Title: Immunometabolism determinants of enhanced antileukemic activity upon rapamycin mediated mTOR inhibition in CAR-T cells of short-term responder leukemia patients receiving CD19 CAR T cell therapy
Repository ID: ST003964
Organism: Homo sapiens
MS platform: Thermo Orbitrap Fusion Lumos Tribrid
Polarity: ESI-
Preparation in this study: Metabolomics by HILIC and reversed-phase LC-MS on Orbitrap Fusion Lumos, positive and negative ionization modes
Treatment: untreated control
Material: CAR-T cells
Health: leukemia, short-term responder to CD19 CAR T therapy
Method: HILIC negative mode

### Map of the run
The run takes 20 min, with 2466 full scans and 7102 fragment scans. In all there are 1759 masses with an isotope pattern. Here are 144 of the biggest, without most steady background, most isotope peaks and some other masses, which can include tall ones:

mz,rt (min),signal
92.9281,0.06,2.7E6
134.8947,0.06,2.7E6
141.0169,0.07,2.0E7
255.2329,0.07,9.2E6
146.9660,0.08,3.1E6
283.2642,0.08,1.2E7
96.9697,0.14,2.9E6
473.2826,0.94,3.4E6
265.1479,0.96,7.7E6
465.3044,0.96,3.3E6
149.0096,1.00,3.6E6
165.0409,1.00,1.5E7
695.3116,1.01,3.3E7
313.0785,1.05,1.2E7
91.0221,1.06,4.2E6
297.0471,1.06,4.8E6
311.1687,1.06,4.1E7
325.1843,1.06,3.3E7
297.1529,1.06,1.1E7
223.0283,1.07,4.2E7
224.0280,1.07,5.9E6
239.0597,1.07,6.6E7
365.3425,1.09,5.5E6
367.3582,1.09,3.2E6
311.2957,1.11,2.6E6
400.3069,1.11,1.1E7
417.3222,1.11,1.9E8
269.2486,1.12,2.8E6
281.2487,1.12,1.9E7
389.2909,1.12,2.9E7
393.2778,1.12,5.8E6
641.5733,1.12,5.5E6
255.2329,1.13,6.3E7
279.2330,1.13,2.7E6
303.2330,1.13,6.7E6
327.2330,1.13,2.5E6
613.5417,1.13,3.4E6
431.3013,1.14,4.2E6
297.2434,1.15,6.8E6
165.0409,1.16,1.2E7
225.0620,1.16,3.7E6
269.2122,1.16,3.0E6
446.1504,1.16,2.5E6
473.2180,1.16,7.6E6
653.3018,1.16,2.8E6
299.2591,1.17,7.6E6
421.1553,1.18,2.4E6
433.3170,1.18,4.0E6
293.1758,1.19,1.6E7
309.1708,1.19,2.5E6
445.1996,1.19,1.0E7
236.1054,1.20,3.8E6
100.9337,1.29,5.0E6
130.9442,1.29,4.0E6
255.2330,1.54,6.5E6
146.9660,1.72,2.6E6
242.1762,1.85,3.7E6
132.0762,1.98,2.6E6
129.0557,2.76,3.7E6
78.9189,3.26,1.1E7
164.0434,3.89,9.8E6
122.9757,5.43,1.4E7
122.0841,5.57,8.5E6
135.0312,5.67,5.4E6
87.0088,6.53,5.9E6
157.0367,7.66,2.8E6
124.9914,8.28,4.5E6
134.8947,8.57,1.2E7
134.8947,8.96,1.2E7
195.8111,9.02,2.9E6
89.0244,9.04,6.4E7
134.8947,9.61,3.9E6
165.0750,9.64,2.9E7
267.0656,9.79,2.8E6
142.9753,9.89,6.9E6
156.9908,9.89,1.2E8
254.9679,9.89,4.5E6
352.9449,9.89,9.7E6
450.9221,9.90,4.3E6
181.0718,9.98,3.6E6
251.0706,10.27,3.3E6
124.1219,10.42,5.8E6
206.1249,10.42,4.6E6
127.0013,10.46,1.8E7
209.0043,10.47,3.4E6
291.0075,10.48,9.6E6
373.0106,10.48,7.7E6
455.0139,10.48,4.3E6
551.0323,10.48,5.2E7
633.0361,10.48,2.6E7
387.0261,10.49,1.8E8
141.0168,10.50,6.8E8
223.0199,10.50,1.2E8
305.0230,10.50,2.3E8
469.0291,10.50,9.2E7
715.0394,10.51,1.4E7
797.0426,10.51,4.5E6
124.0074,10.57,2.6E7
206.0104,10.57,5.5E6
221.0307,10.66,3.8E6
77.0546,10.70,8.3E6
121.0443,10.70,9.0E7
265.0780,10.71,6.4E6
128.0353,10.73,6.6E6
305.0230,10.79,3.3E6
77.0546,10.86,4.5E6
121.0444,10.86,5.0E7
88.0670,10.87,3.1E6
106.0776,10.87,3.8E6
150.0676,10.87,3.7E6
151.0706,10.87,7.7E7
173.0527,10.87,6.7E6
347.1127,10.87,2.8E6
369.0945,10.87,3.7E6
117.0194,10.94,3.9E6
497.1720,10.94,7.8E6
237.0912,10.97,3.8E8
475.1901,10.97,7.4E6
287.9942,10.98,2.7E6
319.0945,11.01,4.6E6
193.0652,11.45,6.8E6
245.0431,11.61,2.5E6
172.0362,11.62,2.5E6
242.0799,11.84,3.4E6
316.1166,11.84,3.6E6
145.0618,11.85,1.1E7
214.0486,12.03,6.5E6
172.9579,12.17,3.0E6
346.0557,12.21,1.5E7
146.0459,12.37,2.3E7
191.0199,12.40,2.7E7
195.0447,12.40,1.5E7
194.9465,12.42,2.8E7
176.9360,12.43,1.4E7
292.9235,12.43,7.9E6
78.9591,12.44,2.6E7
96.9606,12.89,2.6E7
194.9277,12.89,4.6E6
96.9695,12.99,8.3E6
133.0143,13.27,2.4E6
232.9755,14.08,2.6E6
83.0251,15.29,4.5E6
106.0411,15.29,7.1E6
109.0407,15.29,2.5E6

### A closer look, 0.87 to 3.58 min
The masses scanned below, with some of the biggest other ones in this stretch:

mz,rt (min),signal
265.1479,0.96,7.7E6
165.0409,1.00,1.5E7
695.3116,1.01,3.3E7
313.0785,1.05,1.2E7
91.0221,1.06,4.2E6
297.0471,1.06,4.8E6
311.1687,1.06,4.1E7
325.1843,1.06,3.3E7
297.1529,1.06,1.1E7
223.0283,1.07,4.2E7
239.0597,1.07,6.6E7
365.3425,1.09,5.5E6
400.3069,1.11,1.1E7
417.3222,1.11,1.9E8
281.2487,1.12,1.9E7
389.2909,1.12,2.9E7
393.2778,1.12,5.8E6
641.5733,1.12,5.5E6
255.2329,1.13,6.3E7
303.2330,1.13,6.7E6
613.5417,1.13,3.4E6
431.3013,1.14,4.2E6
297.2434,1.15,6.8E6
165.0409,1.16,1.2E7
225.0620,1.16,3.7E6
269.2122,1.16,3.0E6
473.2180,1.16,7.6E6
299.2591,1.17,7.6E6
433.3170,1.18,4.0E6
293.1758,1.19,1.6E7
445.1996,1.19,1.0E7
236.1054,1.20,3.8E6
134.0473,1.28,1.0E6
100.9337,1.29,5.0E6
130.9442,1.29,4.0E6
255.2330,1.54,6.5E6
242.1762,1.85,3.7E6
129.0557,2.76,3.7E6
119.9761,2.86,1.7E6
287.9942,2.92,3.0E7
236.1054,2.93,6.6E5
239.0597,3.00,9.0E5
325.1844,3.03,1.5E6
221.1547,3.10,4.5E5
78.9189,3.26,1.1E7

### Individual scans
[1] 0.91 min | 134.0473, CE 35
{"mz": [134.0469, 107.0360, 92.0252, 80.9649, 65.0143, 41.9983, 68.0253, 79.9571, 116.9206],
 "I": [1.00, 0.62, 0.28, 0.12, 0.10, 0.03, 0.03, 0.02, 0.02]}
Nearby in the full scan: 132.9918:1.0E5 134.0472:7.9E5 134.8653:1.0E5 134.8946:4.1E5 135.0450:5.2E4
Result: [M-H]- of C5H5N5; probably Adenine, Nc1nc[nH]c2ncnc1-2 or a near isomer. Confidence 0.74.
Possible structures for C5H5N5 [M-H]- (probability):
  Adenine, Nc1nc[nH]c2ncnc1-2: 0.47
  not listed: 0.53

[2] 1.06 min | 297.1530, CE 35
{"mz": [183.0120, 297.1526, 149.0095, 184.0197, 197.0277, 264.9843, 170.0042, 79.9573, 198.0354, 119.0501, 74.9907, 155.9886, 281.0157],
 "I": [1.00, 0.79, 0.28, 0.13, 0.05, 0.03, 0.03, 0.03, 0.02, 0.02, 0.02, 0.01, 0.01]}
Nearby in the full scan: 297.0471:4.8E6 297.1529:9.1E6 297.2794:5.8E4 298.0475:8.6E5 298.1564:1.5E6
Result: Likely formula C16H26O3S ([M-H]-, ion C16H25O3S-). Confidence 0.93.
Possible structures for C16H26O3S [M-H]- (probability):
  4-decan-2-ylbenzenesulfonic acid, CCCCCCCCC(C)c1ccc(S(=O)(=O)O)cc1: 0.23
  4-decan-3-ylbenzenesulfonic acid, CCCCCCCC(CC)c1ccc(S(=O)(=O)O)cc1: 0.06
  C10-LAS, CCCCCCC(CCC)c1ccc(S(=O)(=O)O)cc1: 0.04
  4-decan-5-ylbenzenesulfonic acid, CCCCCC(CCCC)c1ccc(S(=O)(=O)O)cc1: 0.04
  not listed: 0.63

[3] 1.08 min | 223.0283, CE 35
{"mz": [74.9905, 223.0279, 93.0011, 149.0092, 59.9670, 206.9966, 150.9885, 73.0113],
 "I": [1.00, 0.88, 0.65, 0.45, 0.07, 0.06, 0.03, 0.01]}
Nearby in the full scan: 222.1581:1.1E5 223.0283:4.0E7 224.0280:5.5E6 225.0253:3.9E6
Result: Precursor ion composition C7H11O6S-; no structure assigned.

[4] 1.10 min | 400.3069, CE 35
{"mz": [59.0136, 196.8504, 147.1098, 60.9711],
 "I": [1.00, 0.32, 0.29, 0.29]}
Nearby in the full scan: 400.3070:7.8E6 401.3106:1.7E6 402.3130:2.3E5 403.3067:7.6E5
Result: Composition C22H42NO5-; not identified further. Confidence 0.98.

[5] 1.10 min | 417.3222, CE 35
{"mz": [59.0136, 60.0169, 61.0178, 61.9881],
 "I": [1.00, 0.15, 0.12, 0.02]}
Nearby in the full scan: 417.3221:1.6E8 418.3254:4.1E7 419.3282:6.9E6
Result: Composition C23H45O6-; not identified further. Confidence 0.97.

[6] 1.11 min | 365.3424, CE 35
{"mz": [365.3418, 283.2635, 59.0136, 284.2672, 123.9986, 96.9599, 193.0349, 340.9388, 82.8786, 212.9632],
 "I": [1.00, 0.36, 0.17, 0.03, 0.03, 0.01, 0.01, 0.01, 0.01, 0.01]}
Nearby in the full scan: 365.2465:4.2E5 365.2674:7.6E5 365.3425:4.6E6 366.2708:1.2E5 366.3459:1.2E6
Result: Likely formula C24H46O2 ([M-H]-, ion C24H45O2-). Confidence 0.97.

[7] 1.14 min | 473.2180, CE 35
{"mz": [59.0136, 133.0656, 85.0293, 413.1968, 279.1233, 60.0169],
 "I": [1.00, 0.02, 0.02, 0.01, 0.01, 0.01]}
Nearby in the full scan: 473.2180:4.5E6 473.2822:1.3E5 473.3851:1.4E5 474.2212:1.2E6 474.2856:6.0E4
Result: Formula C26H34O8 ([M-H]-), rings plus double bonds: 10. No structure assigned.

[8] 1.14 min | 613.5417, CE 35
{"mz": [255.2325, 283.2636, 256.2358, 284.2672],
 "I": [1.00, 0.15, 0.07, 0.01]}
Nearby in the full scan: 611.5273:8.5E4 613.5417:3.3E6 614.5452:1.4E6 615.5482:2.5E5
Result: Composition C37H73O6-; not identified further. Confidence 0.97.

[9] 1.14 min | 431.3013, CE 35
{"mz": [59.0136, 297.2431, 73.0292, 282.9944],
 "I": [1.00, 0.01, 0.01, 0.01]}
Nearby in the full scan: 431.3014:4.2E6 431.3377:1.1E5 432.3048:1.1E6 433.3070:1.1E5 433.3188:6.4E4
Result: Composition C23H43O7-; not identified further. Confidence 0.98.

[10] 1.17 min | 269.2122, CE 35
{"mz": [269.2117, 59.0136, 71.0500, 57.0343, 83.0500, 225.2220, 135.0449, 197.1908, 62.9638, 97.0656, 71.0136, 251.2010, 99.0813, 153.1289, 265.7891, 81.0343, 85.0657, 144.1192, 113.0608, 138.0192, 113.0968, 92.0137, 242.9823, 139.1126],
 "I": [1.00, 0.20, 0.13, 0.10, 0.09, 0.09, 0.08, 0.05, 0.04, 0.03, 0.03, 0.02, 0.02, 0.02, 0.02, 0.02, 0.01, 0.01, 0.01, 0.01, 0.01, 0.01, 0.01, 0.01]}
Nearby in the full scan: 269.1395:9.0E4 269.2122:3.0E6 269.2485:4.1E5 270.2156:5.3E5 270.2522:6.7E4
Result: Likely formula C16H30O3 ([M-H]-, ion C16H29O3-). Confidence 0.97.

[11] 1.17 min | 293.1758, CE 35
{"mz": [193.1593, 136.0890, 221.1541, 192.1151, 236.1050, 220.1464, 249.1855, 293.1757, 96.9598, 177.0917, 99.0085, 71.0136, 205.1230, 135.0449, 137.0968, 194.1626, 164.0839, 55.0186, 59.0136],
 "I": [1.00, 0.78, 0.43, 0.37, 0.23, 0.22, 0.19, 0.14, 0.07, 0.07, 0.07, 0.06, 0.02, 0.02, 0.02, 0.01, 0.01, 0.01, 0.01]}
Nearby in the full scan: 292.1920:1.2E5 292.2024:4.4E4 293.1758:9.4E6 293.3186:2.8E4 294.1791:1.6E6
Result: Formula only (level 4): ion C17H25O4-; adduct uncertain.

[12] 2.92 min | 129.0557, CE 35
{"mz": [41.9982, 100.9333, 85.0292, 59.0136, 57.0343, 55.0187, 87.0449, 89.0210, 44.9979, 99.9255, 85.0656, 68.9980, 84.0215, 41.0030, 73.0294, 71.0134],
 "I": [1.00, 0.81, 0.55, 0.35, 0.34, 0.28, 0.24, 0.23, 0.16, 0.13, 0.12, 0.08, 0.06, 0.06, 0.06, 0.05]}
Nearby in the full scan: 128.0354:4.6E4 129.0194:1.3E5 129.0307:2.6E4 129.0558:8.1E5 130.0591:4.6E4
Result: Composition C6H9O3-; not identified further. Some main peaks are unassigned, so the spectrum may be mixed.

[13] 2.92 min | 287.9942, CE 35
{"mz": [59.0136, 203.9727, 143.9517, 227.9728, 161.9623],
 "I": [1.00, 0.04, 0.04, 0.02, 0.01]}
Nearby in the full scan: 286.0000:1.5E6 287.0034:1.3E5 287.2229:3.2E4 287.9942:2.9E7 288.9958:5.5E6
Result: Tentative formulas, best first: C8H8N3O5P2-, score 0.49. Low-mass fragments fit 59.0136 C2H3O2-.

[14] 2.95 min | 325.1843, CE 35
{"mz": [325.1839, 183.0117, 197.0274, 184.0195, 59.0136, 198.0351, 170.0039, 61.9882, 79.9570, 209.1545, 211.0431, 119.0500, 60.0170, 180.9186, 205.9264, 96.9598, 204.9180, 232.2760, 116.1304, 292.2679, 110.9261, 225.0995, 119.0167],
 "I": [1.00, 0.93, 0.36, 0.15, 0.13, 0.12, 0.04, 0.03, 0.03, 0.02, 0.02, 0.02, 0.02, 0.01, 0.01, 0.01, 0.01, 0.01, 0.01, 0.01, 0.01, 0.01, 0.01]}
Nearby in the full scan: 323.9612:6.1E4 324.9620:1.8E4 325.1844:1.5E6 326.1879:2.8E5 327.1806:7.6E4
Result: [M-H]- of C18H30O3S; a weak lead is 4-dodecan-6-ylbenzenesulfonic acid, CCCCCCC(CCCCC)c1ccc(S(=O)(=O)O)cc1 or something close to it. Confidence 0.52. Class: Benzene and substituted derivatives.

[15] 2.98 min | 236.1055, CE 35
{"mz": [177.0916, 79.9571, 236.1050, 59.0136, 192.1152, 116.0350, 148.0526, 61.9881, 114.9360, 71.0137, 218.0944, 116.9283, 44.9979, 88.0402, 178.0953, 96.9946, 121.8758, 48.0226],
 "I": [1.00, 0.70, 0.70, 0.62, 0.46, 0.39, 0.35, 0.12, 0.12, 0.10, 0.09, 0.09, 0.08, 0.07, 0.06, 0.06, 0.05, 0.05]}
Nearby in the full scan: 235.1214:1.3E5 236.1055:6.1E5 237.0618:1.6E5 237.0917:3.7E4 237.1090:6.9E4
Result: Precursor loses CO2 to 192.1152. Low-mass fragments fit 116.0350 C4H6NO3-, 88.0402 C3H6NO2-, 71.0137 C3H3O2-, 59.0136 C2H3O2-.

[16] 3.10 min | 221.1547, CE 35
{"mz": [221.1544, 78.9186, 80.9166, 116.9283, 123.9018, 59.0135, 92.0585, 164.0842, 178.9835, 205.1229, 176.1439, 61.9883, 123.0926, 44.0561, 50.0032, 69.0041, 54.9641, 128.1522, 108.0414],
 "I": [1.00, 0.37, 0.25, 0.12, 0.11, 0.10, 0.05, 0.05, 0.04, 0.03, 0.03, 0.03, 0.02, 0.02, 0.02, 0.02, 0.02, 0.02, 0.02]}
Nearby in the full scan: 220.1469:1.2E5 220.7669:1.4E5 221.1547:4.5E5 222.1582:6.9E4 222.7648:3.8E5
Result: Likely formula C14H22O2 ([M-H]-, ion C14H21O2-).

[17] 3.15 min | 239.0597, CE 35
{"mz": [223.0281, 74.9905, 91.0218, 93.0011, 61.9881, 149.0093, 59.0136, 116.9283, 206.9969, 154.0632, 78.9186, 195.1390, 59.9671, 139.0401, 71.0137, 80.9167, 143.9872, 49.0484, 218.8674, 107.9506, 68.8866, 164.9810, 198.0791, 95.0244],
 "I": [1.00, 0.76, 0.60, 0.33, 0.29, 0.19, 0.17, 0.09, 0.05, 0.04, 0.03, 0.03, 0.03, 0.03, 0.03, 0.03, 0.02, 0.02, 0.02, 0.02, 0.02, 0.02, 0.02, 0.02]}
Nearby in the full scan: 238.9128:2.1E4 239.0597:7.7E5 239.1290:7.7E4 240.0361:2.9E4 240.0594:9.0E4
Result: Tentative formulas, best first: C8H15O6S-, score 0.44. Precursor loses C6H10O4 to 93.0011. Low-mass fragments fit 59.0136 C2H3O2-.

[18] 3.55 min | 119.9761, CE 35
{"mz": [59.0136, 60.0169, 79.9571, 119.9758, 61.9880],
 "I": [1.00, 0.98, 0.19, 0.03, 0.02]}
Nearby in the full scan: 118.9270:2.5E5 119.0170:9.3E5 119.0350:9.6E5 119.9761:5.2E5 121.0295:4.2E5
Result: Best ion formula, uncertain: C2H2NO3S-. Some main peaks are unassigned, so the spectrum may be mixed.

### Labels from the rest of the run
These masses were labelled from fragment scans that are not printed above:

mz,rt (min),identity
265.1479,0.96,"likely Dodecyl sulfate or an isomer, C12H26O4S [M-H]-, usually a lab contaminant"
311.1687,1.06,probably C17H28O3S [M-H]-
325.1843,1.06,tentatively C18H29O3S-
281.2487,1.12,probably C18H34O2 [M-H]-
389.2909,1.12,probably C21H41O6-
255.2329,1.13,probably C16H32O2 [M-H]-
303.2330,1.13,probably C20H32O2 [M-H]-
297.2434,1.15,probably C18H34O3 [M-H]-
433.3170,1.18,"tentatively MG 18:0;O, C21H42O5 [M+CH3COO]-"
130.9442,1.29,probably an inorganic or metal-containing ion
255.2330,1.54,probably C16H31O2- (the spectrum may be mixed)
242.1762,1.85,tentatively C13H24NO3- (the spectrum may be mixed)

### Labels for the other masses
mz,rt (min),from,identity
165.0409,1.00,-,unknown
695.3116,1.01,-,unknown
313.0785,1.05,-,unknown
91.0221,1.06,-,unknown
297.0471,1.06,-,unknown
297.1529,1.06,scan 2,probably C16H26O3S [M-H]-
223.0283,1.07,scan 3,C7H11O6S-
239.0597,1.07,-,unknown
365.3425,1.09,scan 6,probably C24H46O2 [M-H]-
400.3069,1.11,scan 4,C22H42NO5-
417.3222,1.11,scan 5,C23H45O6-
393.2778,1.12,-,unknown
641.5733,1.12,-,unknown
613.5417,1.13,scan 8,C37H73O6-
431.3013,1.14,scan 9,C23H43O7-
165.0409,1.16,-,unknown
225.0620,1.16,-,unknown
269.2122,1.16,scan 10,probably C16H30O3 [M-H]-
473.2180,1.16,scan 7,probably C26H34O8 [M-H]-
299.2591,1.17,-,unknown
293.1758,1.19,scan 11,C17H25O4-
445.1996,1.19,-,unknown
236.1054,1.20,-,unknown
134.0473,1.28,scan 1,"likely Adenine or an isomer, C5H5N5 [M-H]-"
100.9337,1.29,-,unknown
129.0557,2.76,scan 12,probably C6H9O3- (the spectrum may be mixed)
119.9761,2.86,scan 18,tentatively C2H2NO3S- (the spectrum may be mixed)
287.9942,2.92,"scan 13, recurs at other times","unknown (perhaps background, or a peak's tail)"
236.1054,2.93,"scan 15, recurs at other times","unknown (perhaps background, or a peak's tail)"
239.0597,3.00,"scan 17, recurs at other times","unknown (perhaps background, or a peak's tail)"
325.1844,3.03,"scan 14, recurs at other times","tentatively 4-dodecan-6-ylbenzenesulfonic acid or an isomer, C18H30O3S [M-H]-, usually a lab contaminant (perhaps background, or a peak's tail)"
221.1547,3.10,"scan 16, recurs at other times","probably C14H22O2 [M-H]- (perhaps background, or a peak's tail)"
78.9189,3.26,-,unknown